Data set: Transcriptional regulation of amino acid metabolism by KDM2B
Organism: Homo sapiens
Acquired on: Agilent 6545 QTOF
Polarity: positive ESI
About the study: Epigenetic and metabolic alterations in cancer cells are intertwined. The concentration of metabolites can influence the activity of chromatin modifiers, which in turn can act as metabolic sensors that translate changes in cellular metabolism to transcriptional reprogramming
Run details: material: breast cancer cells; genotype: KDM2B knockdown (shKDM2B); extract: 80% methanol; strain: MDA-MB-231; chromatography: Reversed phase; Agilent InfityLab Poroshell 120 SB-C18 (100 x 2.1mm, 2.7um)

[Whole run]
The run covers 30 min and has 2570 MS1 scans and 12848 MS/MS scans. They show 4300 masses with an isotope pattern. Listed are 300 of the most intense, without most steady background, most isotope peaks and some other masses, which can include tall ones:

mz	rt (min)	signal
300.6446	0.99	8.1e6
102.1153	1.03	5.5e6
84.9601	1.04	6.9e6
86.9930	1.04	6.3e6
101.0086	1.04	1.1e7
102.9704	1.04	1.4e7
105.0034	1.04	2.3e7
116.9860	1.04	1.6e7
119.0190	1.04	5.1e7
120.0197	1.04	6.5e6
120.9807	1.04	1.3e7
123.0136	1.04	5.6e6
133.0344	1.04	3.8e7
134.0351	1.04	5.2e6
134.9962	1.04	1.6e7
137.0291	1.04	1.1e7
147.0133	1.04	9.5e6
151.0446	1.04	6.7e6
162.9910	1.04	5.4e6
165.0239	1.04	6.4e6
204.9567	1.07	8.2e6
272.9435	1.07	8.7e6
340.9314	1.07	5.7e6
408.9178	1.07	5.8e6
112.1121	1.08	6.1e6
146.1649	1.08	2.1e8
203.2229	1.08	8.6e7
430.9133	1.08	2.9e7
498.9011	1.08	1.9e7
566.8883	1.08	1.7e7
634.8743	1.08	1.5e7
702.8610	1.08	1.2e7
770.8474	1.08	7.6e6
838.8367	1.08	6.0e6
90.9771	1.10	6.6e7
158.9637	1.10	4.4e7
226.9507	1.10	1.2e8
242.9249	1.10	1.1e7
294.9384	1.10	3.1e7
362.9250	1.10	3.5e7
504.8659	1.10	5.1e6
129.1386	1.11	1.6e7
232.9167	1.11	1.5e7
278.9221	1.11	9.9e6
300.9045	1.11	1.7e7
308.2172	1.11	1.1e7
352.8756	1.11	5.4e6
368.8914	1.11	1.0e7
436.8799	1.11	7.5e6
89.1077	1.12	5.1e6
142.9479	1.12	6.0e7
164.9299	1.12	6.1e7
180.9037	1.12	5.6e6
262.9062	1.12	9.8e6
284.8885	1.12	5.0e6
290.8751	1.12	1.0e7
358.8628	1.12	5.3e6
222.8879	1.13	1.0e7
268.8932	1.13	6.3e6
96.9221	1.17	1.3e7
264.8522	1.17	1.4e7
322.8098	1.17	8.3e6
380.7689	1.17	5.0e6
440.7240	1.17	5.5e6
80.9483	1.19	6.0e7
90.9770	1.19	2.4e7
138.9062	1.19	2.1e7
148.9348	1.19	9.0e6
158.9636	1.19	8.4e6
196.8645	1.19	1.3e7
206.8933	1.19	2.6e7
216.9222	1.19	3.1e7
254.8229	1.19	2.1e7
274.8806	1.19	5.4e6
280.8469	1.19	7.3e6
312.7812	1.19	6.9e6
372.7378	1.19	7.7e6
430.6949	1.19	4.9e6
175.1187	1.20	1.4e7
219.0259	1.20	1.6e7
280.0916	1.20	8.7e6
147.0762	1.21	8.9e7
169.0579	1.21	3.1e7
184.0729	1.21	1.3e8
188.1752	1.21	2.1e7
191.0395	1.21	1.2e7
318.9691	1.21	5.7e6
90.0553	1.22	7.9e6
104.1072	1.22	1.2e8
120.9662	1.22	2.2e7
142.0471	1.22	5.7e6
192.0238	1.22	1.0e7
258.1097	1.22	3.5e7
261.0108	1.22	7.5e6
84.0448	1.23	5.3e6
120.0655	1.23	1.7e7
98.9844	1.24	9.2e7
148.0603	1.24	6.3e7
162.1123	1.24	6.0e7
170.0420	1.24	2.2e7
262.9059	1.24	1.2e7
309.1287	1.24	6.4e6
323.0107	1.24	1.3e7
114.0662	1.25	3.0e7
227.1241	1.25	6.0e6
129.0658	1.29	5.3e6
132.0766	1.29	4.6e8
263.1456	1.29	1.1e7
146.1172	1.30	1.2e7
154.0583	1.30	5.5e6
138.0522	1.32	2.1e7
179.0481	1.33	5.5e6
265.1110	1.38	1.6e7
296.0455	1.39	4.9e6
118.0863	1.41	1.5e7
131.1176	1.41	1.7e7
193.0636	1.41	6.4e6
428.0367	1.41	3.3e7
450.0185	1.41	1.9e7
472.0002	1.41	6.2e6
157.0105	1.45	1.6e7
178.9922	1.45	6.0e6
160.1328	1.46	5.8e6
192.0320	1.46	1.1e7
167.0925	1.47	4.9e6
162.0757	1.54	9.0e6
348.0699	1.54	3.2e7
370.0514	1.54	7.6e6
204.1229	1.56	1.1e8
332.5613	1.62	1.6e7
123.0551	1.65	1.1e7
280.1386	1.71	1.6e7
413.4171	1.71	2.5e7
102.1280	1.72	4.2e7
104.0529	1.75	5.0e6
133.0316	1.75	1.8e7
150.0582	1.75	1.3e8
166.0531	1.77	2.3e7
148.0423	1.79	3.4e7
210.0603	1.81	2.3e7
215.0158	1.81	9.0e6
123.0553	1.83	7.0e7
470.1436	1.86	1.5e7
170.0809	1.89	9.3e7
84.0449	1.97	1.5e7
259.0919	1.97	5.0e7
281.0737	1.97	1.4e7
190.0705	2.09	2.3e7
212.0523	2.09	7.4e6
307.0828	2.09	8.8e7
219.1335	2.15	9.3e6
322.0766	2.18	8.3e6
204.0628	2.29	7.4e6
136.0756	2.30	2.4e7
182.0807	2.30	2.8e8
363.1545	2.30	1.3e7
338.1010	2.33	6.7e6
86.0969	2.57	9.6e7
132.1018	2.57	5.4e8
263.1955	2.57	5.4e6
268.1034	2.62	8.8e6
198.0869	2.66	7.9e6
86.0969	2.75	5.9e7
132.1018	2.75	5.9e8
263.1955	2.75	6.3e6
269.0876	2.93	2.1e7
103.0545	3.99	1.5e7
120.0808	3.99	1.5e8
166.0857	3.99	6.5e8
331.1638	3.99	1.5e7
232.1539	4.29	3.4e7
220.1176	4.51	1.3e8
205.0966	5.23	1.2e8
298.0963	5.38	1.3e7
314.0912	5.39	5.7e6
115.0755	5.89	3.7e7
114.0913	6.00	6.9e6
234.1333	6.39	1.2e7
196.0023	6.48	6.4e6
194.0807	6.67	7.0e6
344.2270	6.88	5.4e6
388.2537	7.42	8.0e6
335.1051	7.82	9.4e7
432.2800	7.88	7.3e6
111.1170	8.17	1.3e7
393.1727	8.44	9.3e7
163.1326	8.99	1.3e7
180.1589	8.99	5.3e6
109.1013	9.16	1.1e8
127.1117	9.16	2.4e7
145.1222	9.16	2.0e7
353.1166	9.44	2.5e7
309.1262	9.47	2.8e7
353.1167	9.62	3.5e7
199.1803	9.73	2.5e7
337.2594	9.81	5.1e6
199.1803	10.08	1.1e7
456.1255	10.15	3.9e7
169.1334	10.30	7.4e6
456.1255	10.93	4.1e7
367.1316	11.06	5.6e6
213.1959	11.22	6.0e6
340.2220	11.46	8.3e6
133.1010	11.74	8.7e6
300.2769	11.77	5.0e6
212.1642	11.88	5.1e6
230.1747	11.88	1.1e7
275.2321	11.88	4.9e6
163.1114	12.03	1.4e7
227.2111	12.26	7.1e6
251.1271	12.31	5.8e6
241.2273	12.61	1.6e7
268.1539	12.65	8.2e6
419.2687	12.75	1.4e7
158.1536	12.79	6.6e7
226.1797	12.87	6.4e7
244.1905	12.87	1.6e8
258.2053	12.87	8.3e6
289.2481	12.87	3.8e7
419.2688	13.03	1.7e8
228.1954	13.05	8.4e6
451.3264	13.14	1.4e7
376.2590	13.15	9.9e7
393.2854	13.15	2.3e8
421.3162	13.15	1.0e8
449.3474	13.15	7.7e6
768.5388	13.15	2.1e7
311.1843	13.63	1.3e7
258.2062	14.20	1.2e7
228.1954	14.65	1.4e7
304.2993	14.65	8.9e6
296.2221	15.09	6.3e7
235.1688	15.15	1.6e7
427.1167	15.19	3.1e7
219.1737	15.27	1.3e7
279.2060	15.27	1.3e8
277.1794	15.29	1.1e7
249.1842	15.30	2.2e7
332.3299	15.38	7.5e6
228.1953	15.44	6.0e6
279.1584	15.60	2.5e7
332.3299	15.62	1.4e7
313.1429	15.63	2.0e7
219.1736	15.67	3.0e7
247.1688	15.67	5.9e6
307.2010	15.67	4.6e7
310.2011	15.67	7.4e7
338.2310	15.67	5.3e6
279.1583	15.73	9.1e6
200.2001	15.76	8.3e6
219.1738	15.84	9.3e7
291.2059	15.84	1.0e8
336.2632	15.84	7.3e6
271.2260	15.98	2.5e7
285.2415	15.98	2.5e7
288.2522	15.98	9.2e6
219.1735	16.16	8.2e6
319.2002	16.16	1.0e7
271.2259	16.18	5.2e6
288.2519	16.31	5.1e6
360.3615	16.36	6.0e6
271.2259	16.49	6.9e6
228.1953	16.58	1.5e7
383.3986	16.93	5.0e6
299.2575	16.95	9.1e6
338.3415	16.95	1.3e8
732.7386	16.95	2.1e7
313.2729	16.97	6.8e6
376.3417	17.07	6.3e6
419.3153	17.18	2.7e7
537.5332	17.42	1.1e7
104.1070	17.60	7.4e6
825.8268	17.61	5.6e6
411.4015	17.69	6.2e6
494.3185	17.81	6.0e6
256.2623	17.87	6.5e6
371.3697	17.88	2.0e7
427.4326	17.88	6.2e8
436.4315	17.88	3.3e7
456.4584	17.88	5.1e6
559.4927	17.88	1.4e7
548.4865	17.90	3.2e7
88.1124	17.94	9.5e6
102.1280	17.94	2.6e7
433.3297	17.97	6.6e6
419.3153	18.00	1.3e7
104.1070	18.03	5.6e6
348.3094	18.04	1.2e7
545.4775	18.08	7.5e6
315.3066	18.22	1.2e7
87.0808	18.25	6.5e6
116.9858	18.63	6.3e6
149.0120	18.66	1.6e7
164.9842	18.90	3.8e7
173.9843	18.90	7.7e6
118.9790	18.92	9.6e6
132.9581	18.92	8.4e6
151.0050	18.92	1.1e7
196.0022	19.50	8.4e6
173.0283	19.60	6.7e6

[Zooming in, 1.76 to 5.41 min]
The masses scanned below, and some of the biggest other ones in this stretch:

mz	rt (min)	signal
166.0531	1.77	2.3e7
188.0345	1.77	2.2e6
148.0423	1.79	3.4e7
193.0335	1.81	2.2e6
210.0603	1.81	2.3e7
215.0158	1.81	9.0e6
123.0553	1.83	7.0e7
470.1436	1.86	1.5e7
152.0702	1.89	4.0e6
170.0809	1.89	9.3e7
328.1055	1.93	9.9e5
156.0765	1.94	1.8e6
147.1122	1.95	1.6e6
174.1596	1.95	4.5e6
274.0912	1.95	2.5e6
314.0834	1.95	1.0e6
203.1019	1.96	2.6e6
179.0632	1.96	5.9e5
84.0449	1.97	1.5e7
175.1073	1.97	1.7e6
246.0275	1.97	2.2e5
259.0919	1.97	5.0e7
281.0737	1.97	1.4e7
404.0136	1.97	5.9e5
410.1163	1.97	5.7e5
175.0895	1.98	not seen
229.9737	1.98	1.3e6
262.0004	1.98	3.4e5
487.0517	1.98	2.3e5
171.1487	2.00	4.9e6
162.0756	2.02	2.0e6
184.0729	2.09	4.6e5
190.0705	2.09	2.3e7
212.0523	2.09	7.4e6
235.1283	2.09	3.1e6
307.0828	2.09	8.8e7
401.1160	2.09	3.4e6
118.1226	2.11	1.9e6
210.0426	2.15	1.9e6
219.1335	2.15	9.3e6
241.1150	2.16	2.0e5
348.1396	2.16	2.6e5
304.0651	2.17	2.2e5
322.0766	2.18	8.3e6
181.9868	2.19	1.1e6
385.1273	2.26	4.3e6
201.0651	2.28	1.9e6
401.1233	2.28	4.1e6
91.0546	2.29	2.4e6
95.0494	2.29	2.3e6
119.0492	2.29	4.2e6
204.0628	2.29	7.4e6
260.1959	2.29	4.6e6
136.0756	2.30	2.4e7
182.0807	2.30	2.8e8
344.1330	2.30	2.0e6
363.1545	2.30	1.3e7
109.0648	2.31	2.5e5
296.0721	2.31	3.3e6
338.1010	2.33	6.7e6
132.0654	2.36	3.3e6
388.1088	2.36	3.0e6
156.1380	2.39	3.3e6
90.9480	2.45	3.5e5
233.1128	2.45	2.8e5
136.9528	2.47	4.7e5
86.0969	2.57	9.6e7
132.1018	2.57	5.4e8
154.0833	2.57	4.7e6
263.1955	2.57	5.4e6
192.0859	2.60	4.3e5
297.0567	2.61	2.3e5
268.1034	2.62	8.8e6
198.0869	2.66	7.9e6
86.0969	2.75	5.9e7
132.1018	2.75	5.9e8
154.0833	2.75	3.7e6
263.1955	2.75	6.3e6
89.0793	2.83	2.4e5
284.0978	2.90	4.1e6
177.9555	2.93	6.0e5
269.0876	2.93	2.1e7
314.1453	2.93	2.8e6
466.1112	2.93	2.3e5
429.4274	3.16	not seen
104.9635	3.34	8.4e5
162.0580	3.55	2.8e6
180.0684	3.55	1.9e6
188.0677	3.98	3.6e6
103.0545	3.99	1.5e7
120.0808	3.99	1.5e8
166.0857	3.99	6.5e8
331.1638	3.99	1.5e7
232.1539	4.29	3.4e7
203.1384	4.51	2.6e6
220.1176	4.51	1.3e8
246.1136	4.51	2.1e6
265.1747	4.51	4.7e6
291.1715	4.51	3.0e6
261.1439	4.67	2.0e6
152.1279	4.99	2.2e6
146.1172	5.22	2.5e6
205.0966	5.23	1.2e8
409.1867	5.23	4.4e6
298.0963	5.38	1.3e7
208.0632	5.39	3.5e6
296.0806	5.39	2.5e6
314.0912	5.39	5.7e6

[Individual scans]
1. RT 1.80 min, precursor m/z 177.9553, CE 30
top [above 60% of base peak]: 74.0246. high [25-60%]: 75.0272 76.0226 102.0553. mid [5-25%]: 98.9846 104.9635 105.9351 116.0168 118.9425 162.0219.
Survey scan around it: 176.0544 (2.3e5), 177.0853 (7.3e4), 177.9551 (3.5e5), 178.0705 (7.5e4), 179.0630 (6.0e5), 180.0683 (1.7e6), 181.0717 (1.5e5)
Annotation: Likely inorganic or metal-containing ion. This scan alone may not settle the call.

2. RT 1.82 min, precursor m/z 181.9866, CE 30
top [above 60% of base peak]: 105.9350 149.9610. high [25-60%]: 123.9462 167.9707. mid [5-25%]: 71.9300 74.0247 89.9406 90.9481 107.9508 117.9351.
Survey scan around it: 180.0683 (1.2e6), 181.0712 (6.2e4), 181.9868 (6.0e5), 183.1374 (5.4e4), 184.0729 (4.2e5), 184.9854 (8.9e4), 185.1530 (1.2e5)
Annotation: Likely inorganic or metal-containing ion.

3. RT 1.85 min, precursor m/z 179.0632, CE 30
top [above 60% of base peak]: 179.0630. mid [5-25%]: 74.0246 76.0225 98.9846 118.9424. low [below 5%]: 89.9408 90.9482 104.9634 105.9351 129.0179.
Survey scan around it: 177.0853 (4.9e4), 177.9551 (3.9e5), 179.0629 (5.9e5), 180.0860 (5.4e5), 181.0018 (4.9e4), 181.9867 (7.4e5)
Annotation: Likely inorganic or metal-containing ion. This scan alone may not settle the call.

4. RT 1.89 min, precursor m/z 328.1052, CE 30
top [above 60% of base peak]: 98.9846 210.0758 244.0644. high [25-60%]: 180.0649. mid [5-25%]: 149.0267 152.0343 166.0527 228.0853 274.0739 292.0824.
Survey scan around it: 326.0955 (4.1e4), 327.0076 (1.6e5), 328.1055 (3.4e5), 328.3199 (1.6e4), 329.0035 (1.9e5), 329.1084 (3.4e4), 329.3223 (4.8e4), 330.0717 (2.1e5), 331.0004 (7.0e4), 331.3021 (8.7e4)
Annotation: Assigned product ions: 244.0644 C10H14NO4S+, 210.0758 C10H12NO4+, 152.0343 C7H6NO3+, 149.0267 C5H9O3S+. Ion C11H22NO8S+, likely [M+H]+ of C11H21NO8S; structure open. Class: Carboxylic acids and derivatives.
Possible structures for C11H21NO8S [M+H]+ (probability): CS(=O)CCC(NCC(=O)C(O)C(O)C(O)CO)C(=O)O (in silico): 13% | not listed: 87%

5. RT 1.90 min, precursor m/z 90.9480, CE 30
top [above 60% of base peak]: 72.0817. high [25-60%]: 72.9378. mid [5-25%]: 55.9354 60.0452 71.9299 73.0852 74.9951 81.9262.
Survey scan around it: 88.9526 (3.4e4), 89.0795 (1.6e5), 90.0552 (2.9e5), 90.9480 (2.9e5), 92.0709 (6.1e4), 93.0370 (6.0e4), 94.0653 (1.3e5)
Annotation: Neutral losses: H2O to 72.9378.

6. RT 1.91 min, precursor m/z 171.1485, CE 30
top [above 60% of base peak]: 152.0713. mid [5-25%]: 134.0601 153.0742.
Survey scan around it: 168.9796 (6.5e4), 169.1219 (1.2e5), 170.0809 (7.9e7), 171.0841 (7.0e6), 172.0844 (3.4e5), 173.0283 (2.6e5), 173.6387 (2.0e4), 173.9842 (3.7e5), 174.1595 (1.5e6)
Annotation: Ion formula C9H19N2O+; adduct and structure open. This scan alone may not settle the call. Some main peaks are unassigned, so the spectrum may be mixed.

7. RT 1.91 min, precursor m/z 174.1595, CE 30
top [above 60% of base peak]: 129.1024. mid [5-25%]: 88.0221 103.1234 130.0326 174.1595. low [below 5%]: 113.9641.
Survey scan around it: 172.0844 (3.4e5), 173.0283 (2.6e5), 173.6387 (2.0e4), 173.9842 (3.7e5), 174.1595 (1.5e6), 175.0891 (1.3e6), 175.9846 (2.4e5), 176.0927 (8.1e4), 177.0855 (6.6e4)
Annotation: Tentative composition C8H20N3O+. The call may need more than this one scan.
Possible structures for C8H19N3O [M+H]+ (probability): 1-[3-(dimethylamino)propyl]-3-ethylurea, CCNC(=O)NCCCN(C)C: 14% | not listed: 86%

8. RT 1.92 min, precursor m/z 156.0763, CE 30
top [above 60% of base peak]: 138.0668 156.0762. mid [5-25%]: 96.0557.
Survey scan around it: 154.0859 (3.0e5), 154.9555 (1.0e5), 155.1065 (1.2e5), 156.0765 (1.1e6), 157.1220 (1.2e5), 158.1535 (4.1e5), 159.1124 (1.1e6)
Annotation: Assigned ions: 138.0668 C6H8N3O+, 96.0557 C4H6N3+. Ion C6H10N3O2+, likely [M+H]+ of C6H9N3O2; structure open.
Possible structures for C6H9N3O2 [M+H]+ (probability): 3-(2-amino-1H-imidazol-5-yl)propanoic acid, Nc1ncc(CCC(=O)O)[nH]1: 23% | not listed: 77%

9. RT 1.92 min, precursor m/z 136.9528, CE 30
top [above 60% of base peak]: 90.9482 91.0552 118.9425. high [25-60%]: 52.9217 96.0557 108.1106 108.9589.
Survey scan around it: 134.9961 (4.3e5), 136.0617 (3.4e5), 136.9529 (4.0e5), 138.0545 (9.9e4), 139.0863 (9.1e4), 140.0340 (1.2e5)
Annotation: Likely inorganic or metal-containing ion.

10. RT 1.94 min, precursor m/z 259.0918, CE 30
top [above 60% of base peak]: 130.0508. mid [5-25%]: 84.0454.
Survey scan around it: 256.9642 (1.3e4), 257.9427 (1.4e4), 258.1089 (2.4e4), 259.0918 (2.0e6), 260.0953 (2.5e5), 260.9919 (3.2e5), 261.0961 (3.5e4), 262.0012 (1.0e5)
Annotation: Assigned product ions: 130.0508 C5H8NO3+, 84.0454 C4H6NO+. Ion formula C10H15N2O6+; adduct and structure open. Class: Carboxylic acids and derivatives.

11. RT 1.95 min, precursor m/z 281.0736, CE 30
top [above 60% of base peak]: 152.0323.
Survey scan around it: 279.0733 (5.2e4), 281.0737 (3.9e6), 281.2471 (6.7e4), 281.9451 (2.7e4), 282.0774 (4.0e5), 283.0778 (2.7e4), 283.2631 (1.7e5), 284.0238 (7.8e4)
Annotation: Tentative composition C10H14N2NaO6+.

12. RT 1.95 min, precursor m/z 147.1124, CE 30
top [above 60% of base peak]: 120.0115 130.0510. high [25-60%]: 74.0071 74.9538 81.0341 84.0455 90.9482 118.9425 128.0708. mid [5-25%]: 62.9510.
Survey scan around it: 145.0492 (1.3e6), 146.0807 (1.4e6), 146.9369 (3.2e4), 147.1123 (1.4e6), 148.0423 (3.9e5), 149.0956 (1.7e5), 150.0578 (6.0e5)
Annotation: Ion formula C6H15N2O2+; adduct and structure open. Some main peaks are unassigned, so the spectrum may be mixed.

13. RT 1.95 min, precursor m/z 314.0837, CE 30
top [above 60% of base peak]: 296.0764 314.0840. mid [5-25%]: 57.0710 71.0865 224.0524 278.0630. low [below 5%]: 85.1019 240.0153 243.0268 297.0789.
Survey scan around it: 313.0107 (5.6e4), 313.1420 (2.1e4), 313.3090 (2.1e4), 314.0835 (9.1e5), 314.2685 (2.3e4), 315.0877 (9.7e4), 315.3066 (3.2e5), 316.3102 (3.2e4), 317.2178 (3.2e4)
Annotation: Ion formula C11H17NNaO8+; adduct and structure open. This scan alone may not settle the call.

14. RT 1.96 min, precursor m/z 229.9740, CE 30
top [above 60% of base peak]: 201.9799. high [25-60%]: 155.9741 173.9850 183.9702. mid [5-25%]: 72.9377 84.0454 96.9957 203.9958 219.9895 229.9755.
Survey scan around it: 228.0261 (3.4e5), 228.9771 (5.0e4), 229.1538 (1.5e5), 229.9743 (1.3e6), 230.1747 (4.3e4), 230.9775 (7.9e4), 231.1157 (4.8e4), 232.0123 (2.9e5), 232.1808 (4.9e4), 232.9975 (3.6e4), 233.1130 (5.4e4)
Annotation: Likely inorganic or metal-containing ion.

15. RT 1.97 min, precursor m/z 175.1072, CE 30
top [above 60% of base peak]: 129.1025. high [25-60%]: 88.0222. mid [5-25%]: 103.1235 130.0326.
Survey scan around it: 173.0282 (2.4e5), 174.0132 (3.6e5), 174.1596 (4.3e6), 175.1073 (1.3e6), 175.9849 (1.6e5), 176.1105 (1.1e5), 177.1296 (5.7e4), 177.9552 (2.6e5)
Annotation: Assigned ions: 129.1025 C6H13N2O+, 103.1235 C5H15N2+. Ion formula C7H15N2O3+; adduct and structure open. Class: Carboxylic acids and derivatives.
Possible structures for C7H14N2O3 [M+H]+ (probability): Gly-Val, CC(C)C(NC(=O)CN)C(=O)O: 7% | 2-[(4-amino-4-oxobutan-2-yl)amino]propanoic acid, CC(CC(N)=O)NC(C)C(=O)O: 4% | not listed: 89%

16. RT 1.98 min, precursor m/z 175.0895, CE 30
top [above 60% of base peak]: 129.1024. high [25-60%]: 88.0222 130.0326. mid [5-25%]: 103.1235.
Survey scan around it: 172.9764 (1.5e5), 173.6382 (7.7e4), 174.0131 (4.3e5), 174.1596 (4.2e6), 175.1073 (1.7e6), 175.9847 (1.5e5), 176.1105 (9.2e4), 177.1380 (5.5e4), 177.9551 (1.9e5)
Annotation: Assigned product ions: 130.0326 C5H8NOS+, 129.1024 C6H13N2O+, 103.1235 C5H15N2+, 88.0222 C3H6NS+. Ion formula C7H15N2OS+; adduct and structure open.
Possible structures for C7H14N2OS [M+H]+ (probability): N,N-dimethylmorpholine-4-carbothioamide, CN(C)C(=S)N1CCOCC1: 6% | S-(2-aminoethyl) pyrrolidine-2-carbothioate, NCCSC(=O)C1CCCN1: 4% | not listed: 90%

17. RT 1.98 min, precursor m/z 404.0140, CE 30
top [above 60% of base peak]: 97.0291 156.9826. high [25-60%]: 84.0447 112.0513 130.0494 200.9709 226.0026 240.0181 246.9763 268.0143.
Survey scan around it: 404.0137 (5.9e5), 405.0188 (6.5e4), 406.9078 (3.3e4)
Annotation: By mass alone: 97.0291 C5H5O2+, 84.0447 C4H6NO+. Commonly read as 84.0447 (glutamate or glutamine fragment), though other structures fit.

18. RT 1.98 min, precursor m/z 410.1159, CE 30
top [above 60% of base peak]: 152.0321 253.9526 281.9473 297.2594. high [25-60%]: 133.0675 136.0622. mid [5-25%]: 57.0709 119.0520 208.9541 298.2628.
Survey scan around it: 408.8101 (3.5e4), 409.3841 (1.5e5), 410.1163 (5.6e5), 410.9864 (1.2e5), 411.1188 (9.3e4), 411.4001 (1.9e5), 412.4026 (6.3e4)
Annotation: By mass alone: 136.0622 C5H6N5+. Commonly read as 136.0622 (protonated adenine), though other structures fit.

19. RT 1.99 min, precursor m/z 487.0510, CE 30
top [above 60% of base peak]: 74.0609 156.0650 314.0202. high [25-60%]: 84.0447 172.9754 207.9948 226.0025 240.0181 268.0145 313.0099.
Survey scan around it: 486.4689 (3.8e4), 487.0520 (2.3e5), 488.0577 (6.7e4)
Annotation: By mass alone: 84.0447 C4H6NO+, 74.0609 C3H8NO+. Commonly read as 84.0447 (glutamate or glutamine fragment), though other structures fit.

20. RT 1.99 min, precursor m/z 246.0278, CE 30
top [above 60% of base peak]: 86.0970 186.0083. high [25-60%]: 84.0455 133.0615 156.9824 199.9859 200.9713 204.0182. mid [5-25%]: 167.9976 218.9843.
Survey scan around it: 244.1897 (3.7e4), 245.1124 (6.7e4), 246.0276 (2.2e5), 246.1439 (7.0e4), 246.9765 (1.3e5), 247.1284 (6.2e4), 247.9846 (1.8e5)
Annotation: Neutral losses: C2H2O to 204.0182, C2H7N to 200.9713, C2H4O2 to 186.0083.

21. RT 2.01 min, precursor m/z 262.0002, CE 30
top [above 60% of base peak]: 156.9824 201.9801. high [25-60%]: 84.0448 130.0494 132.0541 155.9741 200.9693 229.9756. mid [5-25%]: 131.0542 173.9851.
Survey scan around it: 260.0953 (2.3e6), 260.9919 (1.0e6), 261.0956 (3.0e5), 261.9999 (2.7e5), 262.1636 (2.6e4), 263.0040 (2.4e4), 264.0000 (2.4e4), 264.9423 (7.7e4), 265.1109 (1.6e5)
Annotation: Likely inorganic or metal-containing ion.

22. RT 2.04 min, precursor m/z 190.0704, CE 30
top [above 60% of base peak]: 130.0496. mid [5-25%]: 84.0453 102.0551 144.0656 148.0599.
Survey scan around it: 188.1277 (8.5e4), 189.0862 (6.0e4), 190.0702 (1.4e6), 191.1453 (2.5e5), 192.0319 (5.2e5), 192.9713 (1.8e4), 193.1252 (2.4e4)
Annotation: Fragments: 148.0599 C5H10NO4+, 130.0496 C5H8NO3+, 84.0453 C4H6NO+. Ion formula C7H12NO5+; adduct and structure open. Class: Carboxylic acids and derivatives. May be an in-source fragment.

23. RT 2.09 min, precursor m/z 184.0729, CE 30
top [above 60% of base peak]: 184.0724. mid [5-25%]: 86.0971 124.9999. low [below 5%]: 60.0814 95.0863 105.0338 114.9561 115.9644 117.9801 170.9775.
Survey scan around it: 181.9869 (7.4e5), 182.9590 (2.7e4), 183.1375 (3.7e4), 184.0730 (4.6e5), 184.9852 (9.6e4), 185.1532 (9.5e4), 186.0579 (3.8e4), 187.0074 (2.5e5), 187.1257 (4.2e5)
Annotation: Ranked ion formulas (unconfirmed): C5H15NO4P+ 0.47. Neutral losses: C3H9N to 124.9999, H3PO4 to 86.0971. By mass alone: 86.0971 C5H12N+, 60.0814 C3H10N+.

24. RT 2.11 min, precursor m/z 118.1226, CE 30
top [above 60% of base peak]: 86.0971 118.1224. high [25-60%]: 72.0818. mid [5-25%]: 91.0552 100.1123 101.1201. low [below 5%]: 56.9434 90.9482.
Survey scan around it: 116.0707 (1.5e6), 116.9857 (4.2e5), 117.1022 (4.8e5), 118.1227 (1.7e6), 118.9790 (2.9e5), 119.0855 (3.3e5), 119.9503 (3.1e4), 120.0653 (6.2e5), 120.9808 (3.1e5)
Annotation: Tentative composition C6H16NO+. The call may need more than this one scan.
Possible structures for C6H15NO [M+H]+ (probability): N,N-diethylethanamine oxide, CC[N+]([O-])(CC)CC: 18% | not listed: 82%

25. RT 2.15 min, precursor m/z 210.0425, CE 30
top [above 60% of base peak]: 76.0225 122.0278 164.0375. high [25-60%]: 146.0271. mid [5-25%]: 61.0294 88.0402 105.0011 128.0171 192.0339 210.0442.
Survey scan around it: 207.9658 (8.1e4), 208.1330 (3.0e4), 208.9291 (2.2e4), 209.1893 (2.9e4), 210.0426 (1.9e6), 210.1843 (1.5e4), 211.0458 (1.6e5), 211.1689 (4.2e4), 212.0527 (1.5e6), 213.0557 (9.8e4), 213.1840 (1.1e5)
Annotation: Peaks explained: 164.0375 C5H10NO3S+, 122.0278 C3H8NO2S+, 76.0225 C2H6NS+. Ion C6H12NO5S+, likely [M+H]+ of C6H11NO5S; structure open. Class: Carboxylic acids and derivatives.
Possible structures for C6H11NO5S [M+H]+ (probability): 2-(2,3-dihydroxypropanoylamino)-3-sulfanylpropanoic acid, O=C(NC(CS)C(=O)O)C(O)CO (in silico): 16% | 2-amino-3-(2,3-dihydroxypropanoylsulfanyl)propanoic acid, NC(CSC(=O)C(O)CO)C(=O)O: 4% | (2-amino-3-sulfanylpropanoyl) 2,3-dihydroxypropanoate, NC(CS)C(=O)OC(=O)C(O)CO: 4% | not listed: 76%

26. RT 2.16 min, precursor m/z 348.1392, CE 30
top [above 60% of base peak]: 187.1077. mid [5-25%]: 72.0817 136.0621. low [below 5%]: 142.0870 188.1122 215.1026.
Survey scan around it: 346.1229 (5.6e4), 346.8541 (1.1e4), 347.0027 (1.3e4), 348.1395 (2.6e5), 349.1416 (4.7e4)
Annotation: Fragments: 187.1077 C8H15N2O3+, 72.0817 C4H10N+. Ion C13H22N3O8+, likely [M+H]+ of C13H21N3O8; structure open. Class: Polypeptides.
Possible structures for C13H21N3O8 [M+H]+ (probability): Asp-Val-Asp, CC(C)C(NC(=O)C(N)CC(=O)O)C(=O)NC(CC(=O)O)C(=O)O: 44% | not listed: 56%

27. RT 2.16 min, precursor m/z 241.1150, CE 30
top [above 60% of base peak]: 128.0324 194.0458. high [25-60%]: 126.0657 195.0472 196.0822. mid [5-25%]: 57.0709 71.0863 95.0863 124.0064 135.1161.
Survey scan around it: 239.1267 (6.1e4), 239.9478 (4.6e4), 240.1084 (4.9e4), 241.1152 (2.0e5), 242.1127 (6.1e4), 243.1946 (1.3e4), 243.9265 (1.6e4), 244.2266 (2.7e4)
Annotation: Ion C9H18N2NaO4+, likely [M+Na]+ of C9H18N2O4; structure open. Class: Carboxylic acids and derivatives. Another ion of the same compound would help confirm this.

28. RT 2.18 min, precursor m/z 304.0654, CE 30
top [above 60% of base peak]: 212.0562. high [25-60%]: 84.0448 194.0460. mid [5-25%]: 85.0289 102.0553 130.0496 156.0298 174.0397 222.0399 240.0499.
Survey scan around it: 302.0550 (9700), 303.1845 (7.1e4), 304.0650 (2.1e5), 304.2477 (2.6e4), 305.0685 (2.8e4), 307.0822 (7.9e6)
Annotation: Peaks explained: 222.0399 C10H8NO5+, 212.0562 C9H10NO5+, 194.0460 C9H8NO4+, 174.0397 C6H8NO5+, 102.0553 C4H8NO2+, 84.0448 C4H6NO+. Ion formula C11H14NO9+; adduct and structure open. Class: Carboxylic acids and derivatives.
Possible structures (probability): O=C(O)CCC(C(=O)O)N1C(=O)CC(O)(CC(=O)O)C1=O as [M+H]+: 17% | O=C(O)CCC(NC(=O)CC(O)(CC(=O)O)C(=O)O)C(=O)O as [M+H-H2O]+: 7% | not listed: 76%

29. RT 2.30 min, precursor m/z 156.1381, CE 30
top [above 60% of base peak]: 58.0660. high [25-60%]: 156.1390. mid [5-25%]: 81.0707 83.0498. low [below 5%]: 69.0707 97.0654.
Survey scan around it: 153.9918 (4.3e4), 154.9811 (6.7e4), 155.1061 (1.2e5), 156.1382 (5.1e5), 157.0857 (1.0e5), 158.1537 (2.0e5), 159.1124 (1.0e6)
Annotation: Assigned ions: 83.0498 C5H7O+, 58.0660 C3H8N+. Ion formula C9H18NO+; adduct and structure open.
Possible structures for C9H17NO [M+H]+ (probability): Triacetonamine, CC1(C)CC(=O)CC(C)(C)N1: 36% | not listed: 64%

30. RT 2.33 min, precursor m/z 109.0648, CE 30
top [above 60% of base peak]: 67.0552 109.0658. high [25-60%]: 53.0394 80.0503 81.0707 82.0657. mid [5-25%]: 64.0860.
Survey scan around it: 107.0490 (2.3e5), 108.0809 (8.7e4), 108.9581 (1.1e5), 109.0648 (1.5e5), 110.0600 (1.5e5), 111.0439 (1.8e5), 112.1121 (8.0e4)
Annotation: Assigned ions: 81.0707 C6H9+, 67.0552 C5H7+, 53.0394 C4H5+. [M+H]+ of C7H8O; a weak lead is Benzyl alcohol, OCc1ccccc1 or something close to it.
Possible structures for C7H8O [M+H]+ (probability): Benzyl alcohol, OCc1ccccc1: 21% | tricyclo[4.1.0.02,7]hept-4-en-3-ol, OC1C=CC2C3C1C23: 8% | bicyclo[3.2.0]hepta-3,6-dien-2-ol, OC1C=CC2C=CC12: 6% | O-Cresol, Cc1ccccc1O: 5% | not listed: 60%

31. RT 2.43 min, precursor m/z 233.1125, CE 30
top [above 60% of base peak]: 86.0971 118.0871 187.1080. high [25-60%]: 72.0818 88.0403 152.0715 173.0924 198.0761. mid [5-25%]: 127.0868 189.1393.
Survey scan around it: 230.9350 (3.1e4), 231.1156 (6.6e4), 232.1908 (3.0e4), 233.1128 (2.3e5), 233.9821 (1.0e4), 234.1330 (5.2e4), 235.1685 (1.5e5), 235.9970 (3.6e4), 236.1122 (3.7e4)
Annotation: Fragment formulas: 118.0871 C5H12NO2+, 86.0971 C5H12N+. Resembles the [M+H]+ spectrum of aspartylleucine (CC(C)CC(NC(=O)C(N)CC(=O)O)C(=O)O, m/z 247.1288); the precursor differs by -CH2. Formula C9H16N2O5, [M+H]+. The link is tentative.

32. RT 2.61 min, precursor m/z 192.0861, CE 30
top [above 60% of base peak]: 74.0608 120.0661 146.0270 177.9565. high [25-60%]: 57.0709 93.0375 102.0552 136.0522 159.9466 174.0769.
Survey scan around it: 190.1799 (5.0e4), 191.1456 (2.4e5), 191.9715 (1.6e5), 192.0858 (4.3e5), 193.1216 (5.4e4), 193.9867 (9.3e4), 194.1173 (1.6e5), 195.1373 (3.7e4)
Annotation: Peaks explained: 120.0661 C4H10NO3+, 102.0552 C4H8NO2+, 74.0608 C3H8NO+, 57.0709 C4H9+. Ion C7H14NO5+, likely [M+H]+ of C7H13NO5; structure open. Class: Carboxylic acids and derivatives.
Possible structures for C7H13NO5 [M+H]+ (probability): N-lactoylthreonine, CC(O)C(=O)NC(C(=O)O)C(C)O: 10% | CC(O)C(NC(=O)CCO)C(=O)O (in silico): 4% | not listed: 86%

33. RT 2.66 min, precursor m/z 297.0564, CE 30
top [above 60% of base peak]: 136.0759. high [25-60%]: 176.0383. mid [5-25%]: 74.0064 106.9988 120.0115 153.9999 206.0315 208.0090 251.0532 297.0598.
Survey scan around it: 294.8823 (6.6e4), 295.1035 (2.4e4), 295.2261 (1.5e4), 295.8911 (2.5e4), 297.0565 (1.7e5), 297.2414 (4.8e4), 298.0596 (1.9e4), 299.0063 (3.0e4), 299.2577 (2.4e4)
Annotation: Fragment formulas: 176.0383 C6H10NO3S+, 136.0759 C8H10NO+, 120.0115 C3H6NO2S+. Ion C9H17N2O5S2+, likely [M+H]+ of C9H16N2O5S2; structure open. Class: Carboxylic acids and derivatives.

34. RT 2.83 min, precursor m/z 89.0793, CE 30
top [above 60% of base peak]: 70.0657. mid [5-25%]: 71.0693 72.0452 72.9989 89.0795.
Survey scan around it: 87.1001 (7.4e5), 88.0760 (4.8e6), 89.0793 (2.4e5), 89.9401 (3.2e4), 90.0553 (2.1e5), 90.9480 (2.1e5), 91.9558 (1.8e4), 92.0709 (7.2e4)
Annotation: Not annotated.

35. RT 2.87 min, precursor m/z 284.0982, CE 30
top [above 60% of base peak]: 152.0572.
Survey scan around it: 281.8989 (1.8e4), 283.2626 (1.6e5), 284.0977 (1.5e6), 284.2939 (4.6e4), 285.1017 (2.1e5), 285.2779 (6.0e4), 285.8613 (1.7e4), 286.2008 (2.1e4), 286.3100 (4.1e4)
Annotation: Ion formula C10H14N5O5+; adduct and structure open.
Possible structures for C10H13N5O5 [M+H]+ (probability): Guanosine, Nc1nc2c(ncn2C2OC(CO)C(O)C2O)c(=O)[nH]1: 36% | Crotonoside, Nc1nc(O)nc2c1ncn2C1OC(CO)C(O)C1O: 5% | not listed: 59%

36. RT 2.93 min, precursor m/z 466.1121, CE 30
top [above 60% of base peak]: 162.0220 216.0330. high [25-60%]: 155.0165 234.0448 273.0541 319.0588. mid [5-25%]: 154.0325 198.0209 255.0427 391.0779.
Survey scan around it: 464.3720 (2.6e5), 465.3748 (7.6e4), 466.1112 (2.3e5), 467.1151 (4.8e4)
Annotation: Ion C16H24N3O11S+, likely [M+H]+ of C16H23N3O11S; structure open. Class: Carboxylic acids and derivatives.

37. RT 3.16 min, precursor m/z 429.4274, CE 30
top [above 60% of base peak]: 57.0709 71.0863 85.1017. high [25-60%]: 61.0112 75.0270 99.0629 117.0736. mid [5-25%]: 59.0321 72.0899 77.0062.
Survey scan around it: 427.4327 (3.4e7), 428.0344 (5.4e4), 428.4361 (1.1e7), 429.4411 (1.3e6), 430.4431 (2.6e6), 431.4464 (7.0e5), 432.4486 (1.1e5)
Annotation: By mass alone: 85.1017 C6H13+, 71.0863 C5H11+.

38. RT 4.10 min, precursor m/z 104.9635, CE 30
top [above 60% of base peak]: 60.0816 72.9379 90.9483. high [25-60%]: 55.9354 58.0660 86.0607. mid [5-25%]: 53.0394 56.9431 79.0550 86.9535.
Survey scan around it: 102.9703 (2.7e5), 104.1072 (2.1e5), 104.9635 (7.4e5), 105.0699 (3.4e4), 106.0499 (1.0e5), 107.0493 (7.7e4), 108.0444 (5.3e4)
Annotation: Likely iron adduct ion: FeCH5O2+.

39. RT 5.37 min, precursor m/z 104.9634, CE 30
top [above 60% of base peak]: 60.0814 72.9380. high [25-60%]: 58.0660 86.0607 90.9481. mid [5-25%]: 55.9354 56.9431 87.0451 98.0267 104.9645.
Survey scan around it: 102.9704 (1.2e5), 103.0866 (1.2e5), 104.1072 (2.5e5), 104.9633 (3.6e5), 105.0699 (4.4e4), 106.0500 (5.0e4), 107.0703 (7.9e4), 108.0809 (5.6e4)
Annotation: Likely iron adduct ion: FeCH5O2+.

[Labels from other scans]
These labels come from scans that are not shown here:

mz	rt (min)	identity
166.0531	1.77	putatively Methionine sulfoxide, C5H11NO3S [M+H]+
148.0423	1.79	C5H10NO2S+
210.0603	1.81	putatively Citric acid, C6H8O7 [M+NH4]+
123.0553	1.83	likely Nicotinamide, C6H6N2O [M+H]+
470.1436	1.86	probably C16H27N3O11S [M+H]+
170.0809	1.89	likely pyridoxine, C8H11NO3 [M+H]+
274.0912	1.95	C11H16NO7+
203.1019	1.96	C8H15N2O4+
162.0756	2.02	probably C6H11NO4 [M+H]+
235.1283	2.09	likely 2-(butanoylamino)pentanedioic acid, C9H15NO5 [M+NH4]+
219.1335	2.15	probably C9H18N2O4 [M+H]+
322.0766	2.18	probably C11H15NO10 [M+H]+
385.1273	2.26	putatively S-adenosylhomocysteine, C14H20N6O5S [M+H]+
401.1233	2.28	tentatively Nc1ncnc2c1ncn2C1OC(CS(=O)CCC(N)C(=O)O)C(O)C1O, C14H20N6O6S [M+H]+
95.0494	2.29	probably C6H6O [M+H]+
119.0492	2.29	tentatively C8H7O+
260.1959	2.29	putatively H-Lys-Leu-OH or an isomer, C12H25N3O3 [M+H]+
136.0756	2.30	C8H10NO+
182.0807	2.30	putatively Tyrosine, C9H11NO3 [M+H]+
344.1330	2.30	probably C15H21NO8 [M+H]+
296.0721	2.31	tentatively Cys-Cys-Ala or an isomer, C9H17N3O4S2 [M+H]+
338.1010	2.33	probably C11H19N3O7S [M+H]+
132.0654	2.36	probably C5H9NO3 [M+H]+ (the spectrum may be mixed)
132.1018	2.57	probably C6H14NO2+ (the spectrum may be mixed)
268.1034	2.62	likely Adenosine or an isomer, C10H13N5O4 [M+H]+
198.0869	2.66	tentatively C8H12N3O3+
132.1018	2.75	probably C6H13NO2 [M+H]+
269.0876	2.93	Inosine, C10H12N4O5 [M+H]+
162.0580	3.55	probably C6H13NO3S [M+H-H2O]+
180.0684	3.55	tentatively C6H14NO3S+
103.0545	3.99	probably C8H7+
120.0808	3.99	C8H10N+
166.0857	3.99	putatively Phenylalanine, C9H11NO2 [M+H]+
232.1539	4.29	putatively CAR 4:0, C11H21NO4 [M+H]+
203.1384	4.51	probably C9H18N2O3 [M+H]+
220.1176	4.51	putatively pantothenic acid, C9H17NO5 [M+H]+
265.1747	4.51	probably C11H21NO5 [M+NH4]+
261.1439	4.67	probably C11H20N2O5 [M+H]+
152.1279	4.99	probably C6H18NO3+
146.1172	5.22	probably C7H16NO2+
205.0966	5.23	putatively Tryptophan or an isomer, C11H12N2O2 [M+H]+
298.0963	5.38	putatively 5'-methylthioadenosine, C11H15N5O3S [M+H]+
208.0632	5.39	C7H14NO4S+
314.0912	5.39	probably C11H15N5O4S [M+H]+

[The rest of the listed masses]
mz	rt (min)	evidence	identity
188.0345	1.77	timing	probably [M+Na]+ of the molecule that gives 166.0531 (putatively Methionine sulfoxide)
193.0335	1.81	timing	probably [M+H]+ of the molecule that gives 210.0603 (putatively Citric acid)
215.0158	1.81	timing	probably [M+Na]+ of the molecule that gives 210.0603 (putatively Citric acid)
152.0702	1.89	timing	probably [M+H-H2O]+ of the molecule that gives 170.0809 (likely pyridoxine)
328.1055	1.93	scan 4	probably C11H21NO8S [M+H]+
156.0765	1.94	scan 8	probably C6H9N3O2 [M+H]+
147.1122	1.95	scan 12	probably C6H15N2O2+ (the spectrum may be mixed)
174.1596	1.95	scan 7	tentatively C8H20N3O+
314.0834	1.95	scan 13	probably C11H17NNaO8+
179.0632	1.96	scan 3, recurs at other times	probably an inorganic or metal-containing ion (perhaps background, or a peak's tail)
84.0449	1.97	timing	probably an in-source fragment of the molecule that gives 259.0919 (C10H15N2O6+)
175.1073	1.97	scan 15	C7H15N2O3+
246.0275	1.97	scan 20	unassigned
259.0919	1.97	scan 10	C10H15N2O6+
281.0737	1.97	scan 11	tentatively C10H14N2NaO6+
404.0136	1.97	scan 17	unassigned
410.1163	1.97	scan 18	unassigned
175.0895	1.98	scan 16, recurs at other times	C7H15N2OS+ (not in the survey scan, so doubtful) (perhaps background, or a peak's tail)
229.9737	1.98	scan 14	probably an inorganic or metal-containing ion
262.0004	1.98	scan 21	probably an inorganic or metal-containing ion
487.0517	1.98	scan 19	unassigned
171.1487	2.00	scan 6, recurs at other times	probably C9H19N2O+ (the spectrum may be mixed) (perhaps background, or a peak's tail)
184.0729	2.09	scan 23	unassigned
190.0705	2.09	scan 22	C7H12NO5+, which with 212.0523 and 401.1160 fits [M+H]+ of C7H11NO5
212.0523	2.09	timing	probably [M+Na]+ of the molecule that gives 190.0705 (C7H11NO5)
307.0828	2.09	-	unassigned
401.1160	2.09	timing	probably [2M+Na]+ of the molecule that gives 190.0705 (C7H11NO5)
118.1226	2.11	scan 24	tentatively C6H16NO+
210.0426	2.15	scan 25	probably C6H11NO5S [M+H]+
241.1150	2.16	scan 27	probably C9H18N2O4 [M+Na]+
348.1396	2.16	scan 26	probably C13H21N3O8 [M+H]+
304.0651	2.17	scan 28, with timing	probably [M+H-H2O]+ of the molecule that gives 322.0766 (C11H15NO10)
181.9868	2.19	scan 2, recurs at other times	probably an inorganic or metal-containing ion (perhaps background, or a peak's tail)
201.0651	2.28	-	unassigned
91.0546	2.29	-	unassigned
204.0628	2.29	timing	probably [M+Na]+ of the molecule that gives 182.0807 (putatively Tyrosine)
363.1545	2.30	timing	probably [2M+H]+ of the molecule that gives 182.0807 (putatively Tyrosine)
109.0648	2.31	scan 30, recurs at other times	tentatively Benzyl alcohol or an isomer, C7H8O [M+H]+ (perhaps background, or a peak's tail)
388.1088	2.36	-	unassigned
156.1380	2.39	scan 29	C9H18NO+
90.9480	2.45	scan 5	unassigned
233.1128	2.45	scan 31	probably C9H16N2O5 [M+H]+
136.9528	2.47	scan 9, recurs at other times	probably an inorganic or metal-containing ion (perhaps background, or a peak's tail)
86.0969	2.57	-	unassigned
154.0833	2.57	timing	probably [M+Na]+ of the molecule that gives 132.1018 (C6H13NO2)
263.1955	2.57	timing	probably [2M+H]+ of the molecule that gives 132.1018 (C6H13NO2)
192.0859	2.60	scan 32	probably C7H13NO5 [M+H]+
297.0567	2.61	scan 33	probably C9H16N2O5S2 [M+H]+
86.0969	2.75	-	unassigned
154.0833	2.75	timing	probably [M+Na]+ of the molecule that gives 132.1018 (C6H13NO2)
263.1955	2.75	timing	probably [2M+H]+ of the molecule that gives 132.1018 (C6H13NO2)
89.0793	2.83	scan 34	unassigned
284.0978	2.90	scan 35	C10H14N5O5+
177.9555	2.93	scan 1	probably an inorganic or metal-containing ion
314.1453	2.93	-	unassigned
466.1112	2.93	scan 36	probably C16H23N3O11S [M+H]+
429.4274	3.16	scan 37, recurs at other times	unassigned (perhaps background, or a peak's tail)
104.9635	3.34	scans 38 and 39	probably an iron adduct ion
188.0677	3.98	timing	probably [M+Na]+ of the molecule that gives 166.0857 (putatively Phenylalanine)
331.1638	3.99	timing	probably [2M+H]+ of the molecule that gives 166.0857 (putatively Phenylalanine)
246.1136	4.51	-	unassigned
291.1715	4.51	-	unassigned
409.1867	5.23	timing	probably [2M+H]+ of the molecule that gives 205.0966 (putatively Tryptophan or an isomer)
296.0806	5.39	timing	probably [M+H-H2O]+ of the molecule that gives 314.0912 (C11H15N5O4S)

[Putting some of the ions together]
- At 1.77 min, 2 masses probably come from one molecule, putatively Methionine sulfoxide (C5H11NO3S): 166.0531 [M+H]+ and 188.0345 [M+Na]+.
- At 1.81 min, 3 masses probably come from one molecule, putatively Citric acid (C6H8O7): 210.0603 [M+NH4]+, 193.0335 [M+H]+ and 215.0158 [M+Na]+.
- At 1.89 min, 2 masses probably come from one molecule, likely pyridoxine (C8H11NO3): 170.0809 [M+H]+ and 152.0702 [M+H-H2O]+.
- At 2.09 min, 3 masses probably come from one molecule, C7H11NO5: 190.0705 [M+H]+, 212.0523 [M+Na]+ and 401.1160 [2M+Na]+.
- At 2.18 min, 2 masses probably come from one molecule, C11H15NO10: 322.0766 [M+H]+ and 304.0651 [M+H-H2O]+.
- At 2.30 min, 3 masses probably come from one molecule, putatively Tyrosine (C9H11NO3): 182.0807 [M+H]+, 204.0628 [M+Na]+ and 363.1545 [2M+H]+.
- At 2.57 min, 3 masses probably come from one molecule, C6H13NO2: 132.1018 [M+H]+, 154.0833 [M+Na]+ and 263.1955 [2M+H]+.
- At 2.75 min, 3 masses probably come from one molecule, C6H13NO2: 132.1018 [M+H]+, 154.0833 [M+Na]+ and 263.1955 [2M+H]+.
- At 3.99 min, 3 masses probably come from one molecule, putatively Phenylalanine (C9H11NO2): 166.0857 [M+H]+, 188.0677 [M+Na]+ and 331.1638 [2M+H]+.
- At 5.23 min, 2 masses probably come from one molecule, putatively Tryptophan or an isomer (C11H12N2O2): 205.0966 [M+H]+ and 409.1867 [2M+H]+.
- At 5.39 min, 2 masses probably come from one molecule, C11H15N5O4S: 314.0912 [M+H]+ and 296.0806 [M+H-H2O]+.